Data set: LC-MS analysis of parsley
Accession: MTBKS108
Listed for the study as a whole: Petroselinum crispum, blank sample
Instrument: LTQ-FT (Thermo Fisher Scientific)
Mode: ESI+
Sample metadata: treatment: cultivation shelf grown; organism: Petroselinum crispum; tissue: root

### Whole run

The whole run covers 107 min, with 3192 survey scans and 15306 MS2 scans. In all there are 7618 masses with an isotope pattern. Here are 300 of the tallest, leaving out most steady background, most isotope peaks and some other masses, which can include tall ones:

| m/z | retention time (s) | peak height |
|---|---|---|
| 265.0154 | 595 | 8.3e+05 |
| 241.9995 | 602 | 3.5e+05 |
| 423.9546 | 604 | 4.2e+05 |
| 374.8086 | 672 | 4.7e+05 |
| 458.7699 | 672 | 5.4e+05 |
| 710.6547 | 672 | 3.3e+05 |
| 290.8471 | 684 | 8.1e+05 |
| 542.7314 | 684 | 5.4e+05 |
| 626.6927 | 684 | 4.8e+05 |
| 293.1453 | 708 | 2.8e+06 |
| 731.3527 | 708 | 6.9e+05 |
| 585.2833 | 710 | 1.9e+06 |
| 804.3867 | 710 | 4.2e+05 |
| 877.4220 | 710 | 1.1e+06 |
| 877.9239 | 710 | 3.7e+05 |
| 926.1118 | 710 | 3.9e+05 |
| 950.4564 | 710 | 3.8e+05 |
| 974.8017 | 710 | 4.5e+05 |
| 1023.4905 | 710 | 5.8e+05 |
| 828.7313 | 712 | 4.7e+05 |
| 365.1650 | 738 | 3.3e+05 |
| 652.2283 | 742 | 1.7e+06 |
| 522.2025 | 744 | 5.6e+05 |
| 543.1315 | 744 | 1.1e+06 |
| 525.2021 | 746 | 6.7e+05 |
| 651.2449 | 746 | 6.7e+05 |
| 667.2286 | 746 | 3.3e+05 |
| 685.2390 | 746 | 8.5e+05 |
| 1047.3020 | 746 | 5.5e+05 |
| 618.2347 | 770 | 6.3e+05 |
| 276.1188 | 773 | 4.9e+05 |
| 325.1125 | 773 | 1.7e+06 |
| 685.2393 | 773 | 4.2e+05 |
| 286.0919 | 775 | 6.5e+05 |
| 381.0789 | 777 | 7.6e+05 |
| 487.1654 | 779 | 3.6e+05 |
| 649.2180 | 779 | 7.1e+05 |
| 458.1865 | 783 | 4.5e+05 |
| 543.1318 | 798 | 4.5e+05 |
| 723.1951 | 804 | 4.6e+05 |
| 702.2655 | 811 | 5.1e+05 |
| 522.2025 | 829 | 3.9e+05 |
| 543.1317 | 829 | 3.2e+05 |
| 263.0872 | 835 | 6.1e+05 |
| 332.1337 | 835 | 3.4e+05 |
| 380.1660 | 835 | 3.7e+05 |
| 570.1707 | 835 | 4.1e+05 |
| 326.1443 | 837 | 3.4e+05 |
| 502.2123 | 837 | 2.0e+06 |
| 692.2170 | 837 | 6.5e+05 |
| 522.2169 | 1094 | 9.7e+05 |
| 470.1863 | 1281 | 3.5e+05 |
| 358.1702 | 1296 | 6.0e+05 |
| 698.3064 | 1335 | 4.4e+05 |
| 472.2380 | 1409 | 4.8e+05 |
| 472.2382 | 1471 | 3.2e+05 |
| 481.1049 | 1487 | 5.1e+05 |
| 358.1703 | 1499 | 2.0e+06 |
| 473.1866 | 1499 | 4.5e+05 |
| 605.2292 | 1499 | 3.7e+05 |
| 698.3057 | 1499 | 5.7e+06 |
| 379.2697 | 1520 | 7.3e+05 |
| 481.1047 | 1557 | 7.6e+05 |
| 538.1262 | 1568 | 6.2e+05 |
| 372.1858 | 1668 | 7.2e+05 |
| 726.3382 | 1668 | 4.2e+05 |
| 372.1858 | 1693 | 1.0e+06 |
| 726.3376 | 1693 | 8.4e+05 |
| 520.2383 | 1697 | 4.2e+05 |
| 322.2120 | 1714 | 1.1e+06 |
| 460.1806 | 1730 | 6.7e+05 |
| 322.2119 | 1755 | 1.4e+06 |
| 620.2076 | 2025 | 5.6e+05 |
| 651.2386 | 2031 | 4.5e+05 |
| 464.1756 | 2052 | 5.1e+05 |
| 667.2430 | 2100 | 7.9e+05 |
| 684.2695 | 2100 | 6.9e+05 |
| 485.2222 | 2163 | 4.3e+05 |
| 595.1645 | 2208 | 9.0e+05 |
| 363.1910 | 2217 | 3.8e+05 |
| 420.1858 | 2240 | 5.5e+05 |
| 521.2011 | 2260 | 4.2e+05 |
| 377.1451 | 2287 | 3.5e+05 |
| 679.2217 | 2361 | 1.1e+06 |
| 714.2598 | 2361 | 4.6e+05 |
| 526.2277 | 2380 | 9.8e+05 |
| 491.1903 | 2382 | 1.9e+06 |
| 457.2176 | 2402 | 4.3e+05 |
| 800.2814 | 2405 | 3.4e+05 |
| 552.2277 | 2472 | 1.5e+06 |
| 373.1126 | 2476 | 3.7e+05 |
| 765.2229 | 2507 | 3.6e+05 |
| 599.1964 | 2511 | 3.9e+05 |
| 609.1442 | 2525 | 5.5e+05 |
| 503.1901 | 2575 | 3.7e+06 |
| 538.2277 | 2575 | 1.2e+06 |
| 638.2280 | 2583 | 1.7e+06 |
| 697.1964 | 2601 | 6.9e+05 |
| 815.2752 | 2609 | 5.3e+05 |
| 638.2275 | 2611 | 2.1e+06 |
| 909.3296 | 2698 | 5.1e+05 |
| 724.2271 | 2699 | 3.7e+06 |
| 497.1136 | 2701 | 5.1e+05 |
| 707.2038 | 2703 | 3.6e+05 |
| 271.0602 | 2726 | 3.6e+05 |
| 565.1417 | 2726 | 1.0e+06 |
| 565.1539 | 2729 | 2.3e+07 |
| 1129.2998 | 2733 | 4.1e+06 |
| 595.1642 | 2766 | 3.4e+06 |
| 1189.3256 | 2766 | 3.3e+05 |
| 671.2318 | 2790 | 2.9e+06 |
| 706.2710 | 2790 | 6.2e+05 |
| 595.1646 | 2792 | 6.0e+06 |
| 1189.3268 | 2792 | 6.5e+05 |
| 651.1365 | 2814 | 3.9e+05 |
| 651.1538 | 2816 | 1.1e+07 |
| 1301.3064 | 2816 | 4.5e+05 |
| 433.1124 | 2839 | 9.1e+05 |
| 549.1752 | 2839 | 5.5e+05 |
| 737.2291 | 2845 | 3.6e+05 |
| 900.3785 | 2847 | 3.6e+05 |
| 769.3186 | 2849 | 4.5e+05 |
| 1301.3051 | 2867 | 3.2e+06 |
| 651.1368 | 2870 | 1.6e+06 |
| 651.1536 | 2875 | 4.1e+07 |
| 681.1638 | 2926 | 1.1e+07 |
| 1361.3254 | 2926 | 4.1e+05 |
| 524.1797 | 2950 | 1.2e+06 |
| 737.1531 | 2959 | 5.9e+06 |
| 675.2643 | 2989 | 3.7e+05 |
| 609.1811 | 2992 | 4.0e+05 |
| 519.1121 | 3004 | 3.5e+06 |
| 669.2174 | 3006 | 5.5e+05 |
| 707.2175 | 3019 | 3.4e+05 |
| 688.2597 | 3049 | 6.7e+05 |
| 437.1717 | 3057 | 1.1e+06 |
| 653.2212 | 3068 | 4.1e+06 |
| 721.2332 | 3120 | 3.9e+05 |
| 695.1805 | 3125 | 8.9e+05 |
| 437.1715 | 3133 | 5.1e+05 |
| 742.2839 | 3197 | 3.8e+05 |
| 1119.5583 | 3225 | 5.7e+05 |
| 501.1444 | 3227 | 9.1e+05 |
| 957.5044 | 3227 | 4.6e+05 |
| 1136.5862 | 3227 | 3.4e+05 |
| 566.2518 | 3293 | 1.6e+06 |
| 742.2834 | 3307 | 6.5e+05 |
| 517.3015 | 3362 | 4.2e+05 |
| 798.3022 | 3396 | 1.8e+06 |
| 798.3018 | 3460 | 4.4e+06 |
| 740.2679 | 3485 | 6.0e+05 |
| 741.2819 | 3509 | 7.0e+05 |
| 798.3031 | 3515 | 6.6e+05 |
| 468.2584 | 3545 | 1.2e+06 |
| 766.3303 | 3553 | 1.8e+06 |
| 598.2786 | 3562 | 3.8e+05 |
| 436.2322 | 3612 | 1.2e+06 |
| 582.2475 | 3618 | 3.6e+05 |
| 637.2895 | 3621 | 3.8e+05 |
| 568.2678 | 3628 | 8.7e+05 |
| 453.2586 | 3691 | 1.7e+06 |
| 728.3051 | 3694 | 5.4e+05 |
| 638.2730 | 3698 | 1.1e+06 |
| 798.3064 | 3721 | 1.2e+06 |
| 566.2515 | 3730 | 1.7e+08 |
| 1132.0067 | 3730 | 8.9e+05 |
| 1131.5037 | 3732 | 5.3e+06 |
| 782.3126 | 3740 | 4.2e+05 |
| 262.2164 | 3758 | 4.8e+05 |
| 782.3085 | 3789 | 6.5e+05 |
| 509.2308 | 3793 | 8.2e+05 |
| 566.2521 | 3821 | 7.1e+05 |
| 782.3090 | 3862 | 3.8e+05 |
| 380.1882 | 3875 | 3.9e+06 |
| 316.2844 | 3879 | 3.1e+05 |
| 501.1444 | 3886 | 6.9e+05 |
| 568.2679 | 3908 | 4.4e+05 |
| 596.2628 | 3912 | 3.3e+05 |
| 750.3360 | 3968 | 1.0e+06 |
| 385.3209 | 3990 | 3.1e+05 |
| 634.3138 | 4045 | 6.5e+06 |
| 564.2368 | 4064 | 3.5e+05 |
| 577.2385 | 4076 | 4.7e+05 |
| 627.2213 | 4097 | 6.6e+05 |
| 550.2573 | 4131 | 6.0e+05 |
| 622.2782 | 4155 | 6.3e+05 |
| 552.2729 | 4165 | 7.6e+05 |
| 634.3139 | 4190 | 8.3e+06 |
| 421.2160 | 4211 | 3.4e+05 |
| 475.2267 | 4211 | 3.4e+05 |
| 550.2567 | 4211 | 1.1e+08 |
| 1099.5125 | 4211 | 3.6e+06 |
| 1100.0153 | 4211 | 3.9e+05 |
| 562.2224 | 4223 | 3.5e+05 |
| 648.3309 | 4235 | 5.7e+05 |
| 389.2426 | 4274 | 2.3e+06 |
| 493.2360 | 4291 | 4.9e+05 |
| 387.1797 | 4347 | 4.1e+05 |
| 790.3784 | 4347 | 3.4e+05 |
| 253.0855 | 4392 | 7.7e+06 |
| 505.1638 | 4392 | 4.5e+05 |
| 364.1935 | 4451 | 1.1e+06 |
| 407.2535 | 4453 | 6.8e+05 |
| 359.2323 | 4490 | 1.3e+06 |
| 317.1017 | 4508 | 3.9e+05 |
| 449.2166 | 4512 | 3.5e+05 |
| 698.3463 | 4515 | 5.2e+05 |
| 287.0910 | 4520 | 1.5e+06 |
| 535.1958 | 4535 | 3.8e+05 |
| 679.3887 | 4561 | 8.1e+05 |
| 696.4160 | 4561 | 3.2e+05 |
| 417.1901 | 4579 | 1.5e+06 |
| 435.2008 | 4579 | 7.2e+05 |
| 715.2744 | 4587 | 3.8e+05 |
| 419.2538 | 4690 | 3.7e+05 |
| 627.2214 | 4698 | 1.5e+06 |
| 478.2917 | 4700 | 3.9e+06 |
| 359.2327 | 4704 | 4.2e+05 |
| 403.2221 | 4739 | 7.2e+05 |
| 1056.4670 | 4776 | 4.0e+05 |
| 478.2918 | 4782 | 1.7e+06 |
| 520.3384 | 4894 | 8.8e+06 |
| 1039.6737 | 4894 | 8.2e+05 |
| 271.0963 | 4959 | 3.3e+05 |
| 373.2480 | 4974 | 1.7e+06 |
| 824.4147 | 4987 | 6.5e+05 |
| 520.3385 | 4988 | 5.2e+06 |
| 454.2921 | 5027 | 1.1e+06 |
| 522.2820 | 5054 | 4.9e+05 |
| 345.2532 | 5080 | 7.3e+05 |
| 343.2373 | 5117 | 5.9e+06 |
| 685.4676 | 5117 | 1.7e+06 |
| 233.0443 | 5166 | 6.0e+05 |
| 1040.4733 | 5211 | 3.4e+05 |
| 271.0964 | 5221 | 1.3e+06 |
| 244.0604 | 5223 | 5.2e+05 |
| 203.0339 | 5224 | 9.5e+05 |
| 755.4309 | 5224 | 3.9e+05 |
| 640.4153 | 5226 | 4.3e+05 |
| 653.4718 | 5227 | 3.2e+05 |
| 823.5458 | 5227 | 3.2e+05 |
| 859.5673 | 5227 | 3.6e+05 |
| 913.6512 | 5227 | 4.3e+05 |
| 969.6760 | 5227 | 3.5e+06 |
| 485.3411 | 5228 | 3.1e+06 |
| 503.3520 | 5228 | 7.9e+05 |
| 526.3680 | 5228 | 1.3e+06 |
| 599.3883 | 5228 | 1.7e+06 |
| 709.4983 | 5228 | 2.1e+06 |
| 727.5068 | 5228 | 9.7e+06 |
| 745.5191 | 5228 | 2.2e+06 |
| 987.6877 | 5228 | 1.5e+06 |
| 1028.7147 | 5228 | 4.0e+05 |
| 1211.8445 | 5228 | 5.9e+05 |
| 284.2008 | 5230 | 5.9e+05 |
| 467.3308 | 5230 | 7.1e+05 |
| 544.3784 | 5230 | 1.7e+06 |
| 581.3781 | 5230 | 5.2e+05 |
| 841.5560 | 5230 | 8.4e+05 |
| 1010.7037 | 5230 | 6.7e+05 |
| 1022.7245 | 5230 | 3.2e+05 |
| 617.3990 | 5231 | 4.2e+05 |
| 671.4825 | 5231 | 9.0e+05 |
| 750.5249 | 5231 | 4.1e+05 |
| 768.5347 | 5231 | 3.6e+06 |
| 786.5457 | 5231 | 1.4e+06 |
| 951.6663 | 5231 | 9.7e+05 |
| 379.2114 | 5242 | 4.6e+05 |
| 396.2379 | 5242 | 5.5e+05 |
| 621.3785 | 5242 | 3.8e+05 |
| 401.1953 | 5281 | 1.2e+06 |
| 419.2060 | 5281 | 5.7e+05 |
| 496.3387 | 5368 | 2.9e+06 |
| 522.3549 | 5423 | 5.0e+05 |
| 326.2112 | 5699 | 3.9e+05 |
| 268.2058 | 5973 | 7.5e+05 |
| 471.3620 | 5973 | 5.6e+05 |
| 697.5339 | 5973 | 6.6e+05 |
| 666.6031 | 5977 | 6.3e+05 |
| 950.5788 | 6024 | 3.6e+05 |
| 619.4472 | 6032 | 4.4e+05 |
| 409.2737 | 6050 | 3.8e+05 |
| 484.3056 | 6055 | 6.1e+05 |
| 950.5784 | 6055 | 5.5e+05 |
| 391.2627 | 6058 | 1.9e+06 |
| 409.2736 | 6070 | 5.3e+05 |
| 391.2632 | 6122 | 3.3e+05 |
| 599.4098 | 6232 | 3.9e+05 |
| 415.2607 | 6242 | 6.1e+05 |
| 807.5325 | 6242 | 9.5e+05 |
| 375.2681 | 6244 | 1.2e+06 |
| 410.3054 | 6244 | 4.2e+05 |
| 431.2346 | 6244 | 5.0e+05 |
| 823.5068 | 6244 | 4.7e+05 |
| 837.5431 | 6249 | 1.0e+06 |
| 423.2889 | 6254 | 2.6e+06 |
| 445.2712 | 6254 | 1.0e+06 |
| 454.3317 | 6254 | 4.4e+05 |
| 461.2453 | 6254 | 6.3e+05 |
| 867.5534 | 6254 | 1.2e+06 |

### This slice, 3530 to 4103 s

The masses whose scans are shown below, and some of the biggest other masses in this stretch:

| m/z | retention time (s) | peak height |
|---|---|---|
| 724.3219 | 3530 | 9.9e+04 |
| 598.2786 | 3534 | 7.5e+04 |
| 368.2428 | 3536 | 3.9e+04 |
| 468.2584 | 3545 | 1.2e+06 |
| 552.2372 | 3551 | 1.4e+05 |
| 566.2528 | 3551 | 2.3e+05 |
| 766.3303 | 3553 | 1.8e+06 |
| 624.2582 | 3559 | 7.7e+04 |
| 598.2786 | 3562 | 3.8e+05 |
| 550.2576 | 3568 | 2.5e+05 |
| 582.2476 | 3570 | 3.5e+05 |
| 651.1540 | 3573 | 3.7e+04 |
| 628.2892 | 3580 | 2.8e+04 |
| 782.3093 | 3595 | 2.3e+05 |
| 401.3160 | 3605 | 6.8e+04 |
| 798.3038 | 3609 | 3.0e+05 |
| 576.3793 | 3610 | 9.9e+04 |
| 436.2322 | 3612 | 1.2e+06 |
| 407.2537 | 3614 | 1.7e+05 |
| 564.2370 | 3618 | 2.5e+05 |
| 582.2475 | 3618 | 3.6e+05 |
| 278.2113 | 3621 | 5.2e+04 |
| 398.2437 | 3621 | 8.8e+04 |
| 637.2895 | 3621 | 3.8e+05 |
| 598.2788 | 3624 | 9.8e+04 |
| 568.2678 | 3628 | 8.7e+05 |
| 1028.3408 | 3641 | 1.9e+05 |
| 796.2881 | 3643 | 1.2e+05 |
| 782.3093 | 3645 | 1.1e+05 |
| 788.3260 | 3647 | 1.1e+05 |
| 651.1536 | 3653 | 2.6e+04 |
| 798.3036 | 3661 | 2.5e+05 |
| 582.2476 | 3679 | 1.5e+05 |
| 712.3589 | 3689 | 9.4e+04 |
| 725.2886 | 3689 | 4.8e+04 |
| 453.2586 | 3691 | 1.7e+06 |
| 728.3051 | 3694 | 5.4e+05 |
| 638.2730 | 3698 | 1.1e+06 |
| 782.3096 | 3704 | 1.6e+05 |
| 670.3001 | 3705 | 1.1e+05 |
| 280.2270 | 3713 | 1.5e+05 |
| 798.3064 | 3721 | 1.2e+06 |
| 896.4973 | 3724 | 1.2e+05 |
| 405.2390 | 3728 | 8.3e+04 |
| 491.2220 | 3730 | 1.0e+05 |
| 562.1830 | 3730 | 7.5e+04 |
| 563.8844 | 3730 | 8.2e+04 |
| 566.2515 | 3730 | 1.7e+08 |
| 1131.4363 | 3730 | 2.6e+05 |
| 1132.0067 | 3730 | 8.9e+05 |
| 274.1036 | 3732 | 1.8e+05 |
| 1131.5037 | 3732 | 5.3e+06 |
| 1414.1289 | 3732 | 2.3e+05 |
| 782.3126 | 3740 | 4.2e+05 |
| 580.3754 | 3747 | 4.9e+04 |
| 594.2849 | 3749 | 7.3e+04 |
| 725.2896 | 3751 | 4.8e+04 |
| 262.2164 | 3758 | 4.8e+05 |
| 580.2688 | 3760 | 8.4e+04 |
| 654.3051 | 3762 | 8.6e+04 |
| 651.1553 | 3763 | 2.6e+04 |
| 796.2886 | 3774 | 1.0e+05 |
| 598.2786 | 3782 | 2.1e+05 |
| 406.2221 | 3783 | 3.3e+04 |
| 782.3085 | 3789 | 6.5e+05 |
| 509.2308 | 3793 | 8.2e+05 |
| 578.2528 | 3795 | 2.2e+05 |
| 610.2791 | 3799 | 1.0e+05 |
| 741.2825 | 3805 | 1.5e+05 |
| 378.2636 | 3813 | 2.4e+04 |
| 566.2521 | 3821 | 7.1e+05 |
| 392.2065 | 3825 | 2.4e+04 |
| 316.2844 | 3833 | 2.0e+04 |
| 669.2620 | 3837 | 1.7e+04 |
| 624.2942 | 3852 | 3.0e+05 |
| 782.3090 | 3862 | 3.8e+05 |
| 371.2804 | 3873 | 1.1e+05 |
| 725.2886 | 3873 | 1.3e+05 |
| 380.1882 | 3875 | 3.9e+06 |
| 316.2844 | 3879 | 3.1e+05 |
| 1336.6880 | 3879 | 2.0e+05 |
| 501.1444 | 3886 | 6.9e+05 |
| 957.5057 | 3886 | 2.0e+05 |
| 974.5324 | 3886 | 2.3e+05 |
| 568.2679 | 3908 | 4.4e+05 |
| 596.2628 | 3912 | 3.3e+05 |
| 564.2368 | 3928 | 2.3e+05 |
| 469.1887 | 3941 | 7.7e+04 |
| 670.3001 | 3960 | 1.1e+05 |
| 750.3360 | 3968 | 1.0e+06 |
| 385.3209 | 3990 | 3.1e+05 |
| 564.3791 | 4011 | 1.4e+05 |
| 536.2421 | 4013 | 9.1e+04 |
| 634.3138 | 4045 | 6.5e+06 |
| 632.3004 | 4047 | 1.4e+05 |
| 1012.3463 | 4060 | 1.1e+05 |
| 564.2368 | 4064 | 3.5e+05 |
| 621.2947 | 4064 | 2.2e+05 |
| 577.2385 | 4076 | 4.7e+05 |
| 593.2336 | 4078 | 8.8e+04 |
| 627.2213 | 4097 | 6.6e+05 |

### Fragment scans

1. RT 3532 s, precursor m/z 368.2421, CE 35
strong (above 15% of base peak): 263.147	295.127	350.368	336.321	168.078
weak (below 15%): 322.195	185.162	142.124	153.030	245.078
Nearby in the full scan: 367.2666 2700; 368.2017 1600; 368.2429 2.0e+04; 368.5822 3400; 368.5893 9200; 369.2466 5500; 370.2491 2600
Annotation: Tentative composition C20H34NO5+. This scan alone may not settle the call. Much of the strong signal is not assigned to this ion.

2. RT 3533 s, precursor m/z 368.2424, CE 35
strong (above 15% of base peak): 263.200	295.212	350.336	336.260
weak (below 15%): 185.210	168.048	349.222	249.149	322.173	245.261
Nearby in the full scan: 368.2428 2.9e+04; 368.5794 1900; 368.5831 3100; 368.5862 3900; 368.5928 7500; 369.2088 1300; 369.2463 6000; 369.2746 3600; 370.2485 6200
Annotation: Tentative composition C20H34NO5+.

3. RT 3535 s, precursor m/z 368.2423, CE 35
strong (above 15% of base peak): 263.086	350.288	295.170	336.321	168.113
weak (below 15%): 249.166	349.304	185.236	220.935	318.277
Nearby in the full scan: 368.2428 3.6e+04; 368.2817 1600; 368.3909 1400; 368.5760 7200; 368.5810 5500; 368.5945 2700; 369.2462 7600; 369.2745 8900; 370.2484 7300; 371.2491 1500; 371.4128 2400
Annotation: Tentative composition C20H34NO5+. This scan alone may not settle the call. Much of the strong signal is not assigned to this ion.

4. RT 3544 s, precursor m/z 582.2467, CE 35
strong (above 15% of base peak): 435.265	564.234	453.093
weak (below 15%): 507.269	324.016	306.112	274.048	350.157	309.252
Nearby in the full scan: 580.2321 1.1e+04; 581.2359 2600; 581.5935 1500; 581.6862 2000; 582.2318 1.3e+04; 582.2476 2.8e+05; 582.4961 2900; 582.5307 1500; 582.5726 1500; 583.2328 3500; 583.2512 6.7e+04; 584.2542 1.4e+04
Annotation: Level 4: C29H33F2N7O2S | [M+H]+.
Peak formulas, by exact mass: 564.234: C29H32F2N7OS+ (H2O lost); 507.269: C28H33F2N6O+ (CHNOS lost); 453.093: C21H15F2N6O2S+; 435.265: C25H33N5O2+•

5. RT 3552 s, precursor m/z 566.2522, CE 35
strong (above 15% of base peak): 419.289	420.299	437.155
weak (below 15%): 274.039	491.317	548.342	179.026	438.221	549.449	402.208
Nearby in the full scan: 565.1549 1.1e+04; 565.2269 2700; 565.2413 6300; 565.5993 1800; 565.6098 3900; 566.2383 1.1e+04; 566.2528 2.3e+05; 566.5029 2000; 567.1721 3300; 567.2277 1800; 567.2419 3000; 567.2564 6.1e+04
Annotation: Tentative formulas, best first: C27H40N3O8S+, score 0.10.

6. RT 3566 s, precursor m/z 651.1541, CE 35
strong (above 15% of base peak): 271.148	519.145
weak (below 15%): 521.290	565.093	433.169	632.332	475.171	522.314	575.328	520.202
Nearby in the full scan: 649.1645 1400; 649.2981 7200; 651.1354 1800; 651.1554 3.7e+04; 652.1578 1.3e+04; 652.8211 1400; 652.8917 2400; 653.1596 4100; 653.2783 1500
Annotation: The ion is C29H31O17+. This scan alone may not settle the call.
Peak formulas, by exact mass: 271.148: C21H19+

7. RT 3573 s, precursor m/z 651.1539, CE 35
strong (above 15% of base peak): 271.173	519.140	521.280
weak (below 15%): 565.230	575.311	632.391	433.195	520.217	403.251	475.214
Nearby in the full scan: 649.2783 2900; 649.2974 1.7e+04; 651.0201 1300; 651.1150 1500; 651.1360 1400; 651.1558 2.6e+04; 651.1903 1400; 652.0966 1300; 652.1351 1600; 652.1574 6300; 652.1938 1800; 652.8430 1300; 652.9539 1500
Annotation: The ion is C29H31O17+. This scan alone may not settle the call. Much of the strong signal is not assigned to this ion.

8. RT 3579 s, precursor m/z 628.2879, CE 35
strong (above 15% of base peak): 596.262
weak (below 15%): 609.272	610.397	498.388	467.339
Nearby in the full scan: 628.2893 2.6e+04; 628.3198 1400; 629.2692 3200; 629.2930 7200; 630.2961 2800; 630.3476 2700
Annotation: Losses from the precursor: CH4O to 596.262. Tentative formulas, best first: C30H47NO11P+, score 0.44.

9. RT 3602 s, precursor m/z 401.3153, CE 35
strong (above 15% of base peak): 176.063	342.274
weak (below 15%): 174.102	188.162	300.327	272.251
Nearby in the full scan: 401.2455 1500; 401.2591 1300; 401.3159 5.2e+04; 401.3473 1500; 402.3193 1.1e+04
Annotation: By mass alone: 174.102 C10H12N3+. Tentative formulas, best first: C25H41N2O2+, score 0.31.

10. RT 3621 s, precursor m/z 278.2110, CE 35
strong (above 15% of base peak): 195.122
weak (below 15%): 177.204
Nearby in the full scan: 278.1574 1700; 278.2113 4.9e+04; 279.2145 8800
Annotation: Tentative composition C17H28NO2+. Much of the strong signal is not assigned to this ion.

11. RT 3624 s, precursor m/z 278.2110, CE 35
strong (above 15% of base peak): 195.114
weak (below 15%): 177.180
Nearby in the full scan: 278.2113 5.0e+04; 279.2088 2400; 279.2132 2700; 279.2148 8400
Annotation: Tentative composition C17H28NO2+. Much of the strong signal is not assigned to this ion.

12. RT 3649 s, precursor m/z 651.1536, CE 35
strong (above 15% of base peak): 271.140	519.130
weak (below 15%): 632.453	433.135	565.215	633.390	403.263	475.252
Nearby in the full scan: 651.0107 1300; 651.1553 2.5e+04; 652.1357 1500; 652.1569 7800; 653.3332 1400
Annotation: The ion is C29H31O17+. This scan alone may not settle the call.

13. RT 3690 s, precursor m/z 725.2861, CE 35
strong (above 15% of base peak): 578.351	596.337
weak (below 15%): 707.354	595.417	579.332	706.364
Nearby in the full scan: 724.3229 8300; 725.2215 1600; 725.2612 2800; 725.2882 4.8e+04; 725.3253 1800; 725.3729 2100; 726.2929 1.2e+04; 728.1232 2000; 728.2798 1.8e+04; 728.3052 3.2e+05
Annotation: Tentative formulas, best first: C26H54N4O13PS2+, score 0.16.

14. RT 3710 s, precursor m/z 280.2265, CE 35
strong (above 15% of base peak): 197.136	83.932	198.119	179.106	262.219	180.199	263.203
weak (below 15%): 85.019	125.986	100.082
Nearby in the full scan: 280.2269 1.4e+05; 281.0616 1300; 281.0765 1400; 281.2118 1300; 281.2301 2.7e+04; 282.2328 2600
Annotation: Tentative composition C17H30NO2+. Much of the strong signal is not assigned to this ion.

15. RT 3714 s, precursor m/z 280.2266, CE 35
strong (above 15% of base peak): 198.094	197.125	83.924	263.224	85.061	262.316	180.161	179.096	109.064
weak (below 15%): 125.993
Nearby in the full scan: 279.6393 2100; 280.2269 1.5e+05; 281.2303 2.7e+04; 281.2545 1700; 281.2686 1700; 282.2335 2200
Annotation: Tentative composition C17H30NO2+. Much of the strong signal is not assigned to this ion.

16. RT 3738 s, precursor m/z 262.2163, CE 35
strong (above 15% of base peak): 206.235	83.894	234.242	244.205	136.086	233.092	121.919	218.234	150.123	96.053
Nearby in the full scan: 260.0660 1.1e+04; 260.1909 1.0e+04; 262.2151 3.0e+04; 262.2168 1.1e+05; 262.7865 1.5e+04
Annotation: Losses from the precursor: H2O to 244.205.

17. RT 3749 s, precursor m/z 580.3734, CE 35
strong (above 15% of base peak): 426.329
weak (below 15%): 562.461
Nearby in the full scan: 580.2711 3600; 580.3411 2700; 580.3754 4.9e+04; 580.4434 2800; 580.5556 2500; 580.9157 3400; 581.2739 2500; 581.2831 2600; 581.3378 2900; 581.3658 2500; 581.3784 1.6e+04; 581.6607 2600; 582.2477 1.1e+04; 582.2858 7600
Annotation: Tentative formulas, best first: C32H55NO6P+, score 0.10.

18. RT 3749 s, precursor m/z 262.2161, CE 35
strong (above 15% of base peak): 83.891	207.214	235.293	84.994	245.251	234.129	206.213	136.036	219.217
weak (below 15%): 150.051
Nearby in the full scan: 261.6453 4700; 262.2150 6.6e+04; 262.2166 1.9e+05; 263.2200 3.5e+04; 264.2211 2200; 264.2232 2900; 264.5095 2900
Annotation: Tentative composition C17H28NO+. Another ion of the same compound would help confirm this. Much of the strong signal is not assigned to this ion.

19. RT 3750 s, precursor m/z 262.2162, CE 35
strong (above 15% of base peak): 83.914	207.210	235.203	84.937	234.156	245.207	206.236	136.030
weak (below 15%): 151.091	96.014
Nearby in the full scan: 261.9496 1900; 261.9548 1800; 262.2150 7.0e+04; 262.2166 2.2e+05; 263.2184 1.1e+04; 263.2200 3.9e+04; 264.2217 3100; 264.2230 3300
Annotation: Tentative composition C17H28NO+. Another ion of the same compound would help confirm this. Much of the strong signal is not assigned to this ion.

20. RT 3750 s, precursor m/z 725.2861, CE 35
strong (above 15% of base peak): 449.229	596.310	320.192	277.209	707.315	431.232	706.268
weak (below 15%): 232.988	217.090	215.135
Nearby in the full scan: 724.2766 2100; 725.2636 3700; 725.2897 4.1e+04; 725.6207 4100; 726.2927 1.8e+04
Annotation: Tentative formulas, best first: C42H43F2N2O5S+, score 0.22.

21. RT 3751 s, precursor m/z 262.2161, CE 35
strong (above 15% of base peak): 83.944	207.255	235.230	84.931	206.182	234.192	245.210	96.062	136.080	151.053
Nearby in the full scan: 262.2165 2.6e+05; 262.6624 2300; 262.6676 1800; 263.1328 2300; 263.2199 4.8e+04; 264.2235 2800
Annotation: Tentative composition C17H28NO+. Another ion of the same compound would help confirm this. Much of the strong signal is not assigned to this ion.

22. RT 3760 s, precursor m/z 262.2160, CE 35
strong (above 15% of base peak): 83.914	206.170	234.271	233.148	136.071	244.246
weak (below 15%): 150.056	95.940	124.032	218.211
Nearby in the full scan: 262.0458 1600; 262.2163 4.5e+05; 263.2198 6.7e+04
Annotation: Tentative composition C17H28NO+. Another ion of the same compound would help confirm this. Much of the strong signal is not assigned to this ion.

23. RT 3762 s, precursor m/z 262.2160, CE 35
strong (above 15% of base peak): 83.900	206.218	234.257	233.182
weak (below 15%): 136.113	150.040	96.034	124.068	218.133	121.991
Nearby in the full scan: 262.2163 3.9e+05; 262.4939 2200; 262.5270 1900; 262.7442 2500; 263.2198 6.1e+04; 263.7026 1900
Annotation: Tentative composition C17H28NO+. Another ion of the same compound would help confirm this. Much of the strong signal is not assigned to this ion.

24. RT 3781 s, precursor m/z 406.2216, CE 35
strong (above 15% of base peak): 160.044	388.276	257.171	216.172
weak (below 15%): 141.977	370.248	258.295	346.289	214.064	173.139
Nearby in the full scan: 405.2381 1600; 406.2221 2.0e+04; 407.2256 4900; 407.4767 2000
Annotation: Tentative composition C22H32NO6+. This scan alone may not settle the call. Much of the strong signal is not assigned to this ion.

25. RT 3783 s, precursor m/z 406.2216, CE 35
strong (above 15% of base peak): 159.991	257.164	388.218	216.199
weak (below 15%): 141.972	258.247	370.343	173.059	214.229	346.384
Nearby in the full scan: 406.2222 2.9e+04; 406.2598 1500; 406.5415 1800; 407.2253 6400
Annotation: Tentative composition C22H32NO6+. This scan alone may not settle the call. Much of the strong signal is not assigned to this ion.

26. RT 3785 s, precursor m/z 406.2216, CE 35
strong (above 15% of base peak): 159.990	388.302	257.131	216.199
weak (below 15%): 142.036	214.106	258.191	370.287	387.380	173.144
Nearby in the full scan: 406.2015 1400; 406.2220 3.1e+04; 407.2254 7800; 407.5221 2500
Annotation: Tentative composition C22H32NO6+. This scan alone may not settle the call. Much of the strong signal is not assigned to this ion.

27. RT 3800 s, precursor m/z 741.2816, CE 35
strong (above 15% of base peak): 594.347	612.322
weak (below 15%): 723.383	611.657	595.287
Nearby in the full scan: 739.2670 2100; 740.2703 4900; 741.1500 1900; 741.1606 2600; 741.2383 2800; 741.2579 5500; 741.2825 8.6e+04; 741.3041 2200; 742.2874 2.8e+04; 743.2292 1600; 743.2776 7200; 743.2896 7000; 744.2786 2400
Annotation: Tentative formulas, best first: C44H46KO8+, score 0.11.

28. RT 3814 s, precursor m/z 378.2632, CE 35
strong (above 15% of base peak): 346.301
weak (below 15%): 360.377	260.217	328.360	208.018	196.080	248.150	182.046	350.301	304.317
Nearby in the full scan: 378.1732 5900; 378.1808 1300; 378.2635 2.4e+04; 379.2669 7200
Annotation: Tentative composition C22H36NO4+. This scan alone may not settle the call. Much of the strong signal is not assigned to this ion.

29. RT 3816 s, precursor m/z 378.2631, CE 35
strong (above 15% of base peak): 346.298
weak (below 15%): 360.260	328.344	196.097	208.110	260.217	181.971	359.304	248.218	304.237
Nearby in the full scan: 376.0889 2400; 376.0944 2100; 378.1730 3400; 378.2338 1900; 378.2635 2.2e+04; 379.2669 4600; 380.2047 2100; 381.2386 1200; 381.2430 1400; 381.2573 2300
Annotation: Tentative composition C22H36NO4+. Much of the strong signal is not assigned to this ion.

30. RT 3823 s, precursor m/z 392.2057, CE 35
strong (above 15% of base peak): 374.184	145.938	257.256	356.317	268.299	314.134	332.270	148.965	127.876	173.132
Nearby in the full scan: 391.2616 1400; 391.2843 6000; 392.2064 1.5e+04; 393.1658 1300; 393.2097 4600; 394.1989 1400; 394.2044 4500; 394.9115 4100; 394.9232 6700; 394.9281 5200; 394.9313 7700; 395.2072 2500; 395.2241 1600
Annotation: By mass alone: 173.132 C13H17+.

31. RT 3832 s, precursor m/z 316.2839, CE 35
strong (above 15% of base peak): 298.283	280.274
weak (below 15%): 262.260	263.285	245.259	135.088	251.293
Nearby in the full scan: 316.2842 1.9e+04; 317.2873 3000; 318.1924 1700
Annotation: Tentative composition C18H38NO3+. This scan alone may not settle the call. Much of the strong signal is not assigned to this ion.

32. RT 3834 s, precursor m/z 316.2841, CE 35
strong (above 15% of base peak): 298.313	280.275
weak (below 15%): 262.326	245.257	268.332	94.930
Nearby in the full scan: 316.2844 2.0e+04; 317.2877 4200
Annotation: Tentative composition C18H38NO3+. This scan alone may not settle the call. Much of the strong signal is not assigned to this ion.

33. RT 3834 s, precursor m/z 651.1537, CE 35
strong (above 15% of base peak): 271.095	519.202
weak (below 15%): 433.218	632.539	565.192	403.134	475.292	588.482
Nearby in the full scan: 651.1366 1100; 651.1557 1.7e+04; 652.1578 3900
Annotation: The ion is C29H31O17+. This scan alone may not settle the call.

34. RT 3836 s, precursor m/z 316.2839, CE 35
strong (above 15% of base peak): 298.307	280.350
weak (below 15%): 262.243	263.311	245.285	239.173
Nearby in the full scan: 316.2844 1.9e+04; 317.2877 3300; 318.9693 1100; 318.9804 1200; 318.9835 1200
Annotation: Tentative composition C18H38NO3+. This scan alone may not settle the call. Much of the strong signal is not assigned to this ion.

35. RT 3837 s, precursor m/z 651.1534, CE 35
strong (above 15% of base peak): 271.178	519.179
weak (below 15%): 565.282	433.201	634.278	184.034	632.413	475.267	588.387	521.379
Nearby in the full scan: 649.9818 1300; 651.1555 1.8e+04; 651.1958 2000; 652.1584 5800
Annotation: The ion is C29H31O17+. This scan alone may not settle the call. Much of the strong signal is not assigned to this ion.

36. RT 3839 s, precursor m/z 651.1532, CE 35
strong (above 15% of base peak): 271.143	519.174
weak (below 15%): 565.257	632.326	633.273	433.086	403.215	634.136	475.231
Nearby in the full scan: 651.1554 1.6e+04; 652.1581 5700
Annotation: The ion is C29H31O17+. This scan alone may not settle the call. Much of the strong signal is not assigned to this ion.

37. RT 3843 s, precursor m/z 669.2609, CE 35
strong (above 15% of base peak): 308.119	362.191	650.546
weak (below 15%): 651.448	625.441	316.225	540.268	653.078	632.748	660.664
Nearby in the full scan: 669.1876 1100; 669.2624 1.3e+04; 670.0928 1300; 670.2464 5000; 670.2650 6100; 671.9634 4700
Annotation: Tentative formulas, best first: C29H41N4O14+, score 0.18; C41H37N2O7+, score 0.09.

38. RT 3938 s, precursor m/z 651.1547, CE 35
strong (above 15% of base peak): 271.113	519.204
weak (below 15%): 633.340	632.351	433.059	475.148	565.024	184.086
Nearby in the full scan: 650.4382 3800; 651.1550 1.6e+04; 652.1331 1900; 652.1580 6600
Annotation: Tentative formulas, best first: C37H26F3N2O4S+, score 0.36.

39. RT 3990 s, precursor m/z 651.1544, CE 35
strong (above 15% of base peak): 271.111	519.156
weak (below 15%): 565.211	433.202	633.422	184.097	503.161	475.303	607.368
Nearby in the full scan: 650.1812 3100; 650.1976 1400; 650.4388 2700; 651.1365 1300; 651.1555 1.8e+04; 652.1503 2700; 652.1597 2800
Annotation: Tentative formulas, best first: C21H37N2O17P2+, score 0.20.

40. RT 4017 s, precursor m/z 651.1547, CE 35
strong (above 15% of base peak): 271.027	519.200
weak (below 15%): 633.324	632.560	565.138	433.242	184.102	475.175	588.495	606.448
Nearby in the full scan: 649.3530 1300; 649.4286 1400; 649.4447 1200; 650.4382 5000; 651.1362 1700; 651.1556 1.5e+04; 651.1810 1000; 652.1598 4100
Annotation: The ion is C29H31O17+. This scan alone may not settle the call. Much of the strong signal is not assigned to this ion.

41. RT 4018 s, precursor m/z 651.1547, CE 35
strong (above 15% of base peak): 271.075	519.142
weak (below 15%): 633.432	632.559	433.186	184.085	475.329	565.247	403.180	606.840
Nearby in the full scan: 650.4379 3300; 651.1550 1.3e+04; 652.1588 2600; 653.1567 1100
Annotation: The ion is C29H31O17+. This scan alone may not settle the call.
Peak formulas, by exact mass: 271.075: C19H11O2+

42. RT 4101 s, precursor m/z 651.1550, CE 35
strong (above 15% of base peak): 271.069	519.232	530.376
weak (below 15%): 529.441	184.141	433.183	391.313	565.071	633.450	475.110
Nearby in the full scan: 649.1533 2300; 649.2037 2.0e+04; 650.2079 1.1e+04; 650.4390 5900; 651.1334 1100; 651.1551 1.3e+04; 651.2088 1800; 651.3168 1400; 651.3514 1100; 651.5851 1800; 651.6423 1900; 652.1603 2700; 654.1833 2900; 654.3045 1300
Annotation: The ion is C29H31O17+. This scan alone may not settle the call. Much of the strong signal is not assigned to this ion. The spectrum may be mixed.

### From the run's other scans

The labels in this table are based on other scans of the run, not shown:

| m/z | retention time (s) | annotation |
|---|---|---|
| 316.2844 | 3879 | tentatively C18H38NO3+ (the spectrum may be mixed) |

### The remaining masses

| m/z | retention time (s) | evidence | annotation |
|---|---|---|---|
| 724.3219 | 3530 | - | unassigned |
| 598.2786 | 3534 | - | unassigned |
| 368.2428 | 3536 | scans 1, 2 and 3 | tentatively C20H34NO5+ (the spectrum may be mixed) |
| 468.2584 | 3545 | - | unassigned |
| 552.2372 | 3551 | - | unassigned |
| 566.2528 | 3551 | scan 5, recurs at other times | unassigned (perhaps background, or a peak's tail) |
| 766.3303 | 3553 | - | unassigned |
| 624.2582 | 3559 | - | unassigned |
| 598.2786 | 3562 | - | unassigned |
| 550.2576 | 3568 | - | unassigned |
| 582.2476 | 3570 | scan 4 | probably C29H33F2N7O2S [M+H]+ |
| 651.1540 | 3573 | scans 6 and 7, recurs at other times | probably C29H31O17+ (perhaps background, or a peak's tail) |
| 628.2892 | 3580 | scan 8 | unassigned |
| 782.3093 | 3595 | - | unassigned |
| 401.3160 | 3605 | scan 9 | unassigned |
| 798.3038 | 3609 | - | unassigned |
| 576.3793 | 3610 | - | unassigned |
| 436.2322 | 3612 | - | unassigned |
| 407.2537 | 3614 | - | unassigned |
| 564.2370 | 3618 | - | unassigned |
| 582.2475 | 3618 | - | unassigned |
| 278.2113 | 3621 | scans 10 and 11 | tentatively C17H28NO2+ (the spectrum may be mixed) |
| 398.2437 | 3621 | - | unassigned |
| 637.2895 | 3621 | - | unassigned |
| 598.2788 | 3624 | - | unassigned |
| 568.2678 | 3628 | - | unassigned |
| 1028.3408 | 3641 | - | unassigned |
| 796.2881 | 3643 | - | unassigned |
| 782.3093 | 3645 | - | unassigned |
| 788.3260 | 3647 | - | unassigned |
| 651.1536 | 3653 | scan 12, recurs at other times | probably C29H31O17+ (perhaps background, or a peak's tail) |
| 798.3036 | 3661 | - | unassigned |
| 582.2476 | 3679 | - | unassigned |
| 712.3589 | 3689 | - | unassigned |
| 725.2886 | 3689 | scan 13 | unassigned |
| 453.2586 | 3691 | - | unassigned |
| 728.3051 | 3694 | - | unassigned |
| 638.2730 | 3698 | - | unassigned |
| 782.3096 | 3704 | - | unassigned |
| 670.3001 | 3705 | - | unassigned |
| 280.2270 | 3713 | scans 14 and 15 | tentatively C17H30NO2+ (the spectrum may be mixed) |
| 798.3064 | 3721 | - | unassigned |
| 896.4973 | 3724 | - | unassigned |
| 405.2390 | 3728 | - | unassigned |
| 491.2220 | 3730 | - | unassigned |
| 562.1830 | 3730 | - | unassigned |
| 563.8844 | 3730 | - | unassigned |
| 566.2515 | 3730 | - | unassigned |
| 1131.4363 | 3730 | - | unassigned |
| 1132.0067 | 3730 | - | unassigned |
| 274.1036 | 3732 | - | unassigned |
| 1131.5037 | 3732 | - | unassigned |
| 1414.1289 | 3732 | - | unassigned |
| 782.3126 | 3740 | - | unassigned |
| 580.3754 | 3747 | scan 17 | unassigned |
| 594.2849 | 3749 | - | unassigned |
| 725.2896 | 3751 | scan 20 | unassigned |
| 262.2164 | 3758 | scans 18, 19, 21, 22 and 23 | tentatively C17H28NO+ (the spectrum may be mixed) |
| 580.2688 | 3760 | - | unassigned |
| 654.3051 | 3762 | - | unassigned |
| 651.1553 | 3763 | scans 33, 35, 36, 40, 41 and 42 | probably C29H31O17+ |
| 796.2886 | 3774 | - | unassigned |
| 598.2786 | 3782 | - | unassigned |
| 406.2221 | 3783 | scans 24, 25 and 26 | tentatively C22H32NO6+ (the spectrum may be mixed) |
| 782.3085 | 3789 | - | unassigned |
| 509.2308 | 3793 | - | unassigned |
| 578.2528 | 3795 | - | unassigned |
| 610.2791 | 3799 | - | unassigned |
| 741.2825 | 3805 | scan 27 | unassigned |
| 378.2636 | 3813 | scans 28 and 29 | tentatively C22H36NO4+ (the spectrum may be mixed) |
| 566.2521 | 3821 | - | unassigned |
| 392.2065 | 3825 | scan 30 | unassigned |
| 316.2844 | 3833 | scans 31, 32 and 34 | tentatively C18H38NO3+ (the spectrum may be mixed) |
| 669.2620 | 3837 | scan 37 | unassigned |
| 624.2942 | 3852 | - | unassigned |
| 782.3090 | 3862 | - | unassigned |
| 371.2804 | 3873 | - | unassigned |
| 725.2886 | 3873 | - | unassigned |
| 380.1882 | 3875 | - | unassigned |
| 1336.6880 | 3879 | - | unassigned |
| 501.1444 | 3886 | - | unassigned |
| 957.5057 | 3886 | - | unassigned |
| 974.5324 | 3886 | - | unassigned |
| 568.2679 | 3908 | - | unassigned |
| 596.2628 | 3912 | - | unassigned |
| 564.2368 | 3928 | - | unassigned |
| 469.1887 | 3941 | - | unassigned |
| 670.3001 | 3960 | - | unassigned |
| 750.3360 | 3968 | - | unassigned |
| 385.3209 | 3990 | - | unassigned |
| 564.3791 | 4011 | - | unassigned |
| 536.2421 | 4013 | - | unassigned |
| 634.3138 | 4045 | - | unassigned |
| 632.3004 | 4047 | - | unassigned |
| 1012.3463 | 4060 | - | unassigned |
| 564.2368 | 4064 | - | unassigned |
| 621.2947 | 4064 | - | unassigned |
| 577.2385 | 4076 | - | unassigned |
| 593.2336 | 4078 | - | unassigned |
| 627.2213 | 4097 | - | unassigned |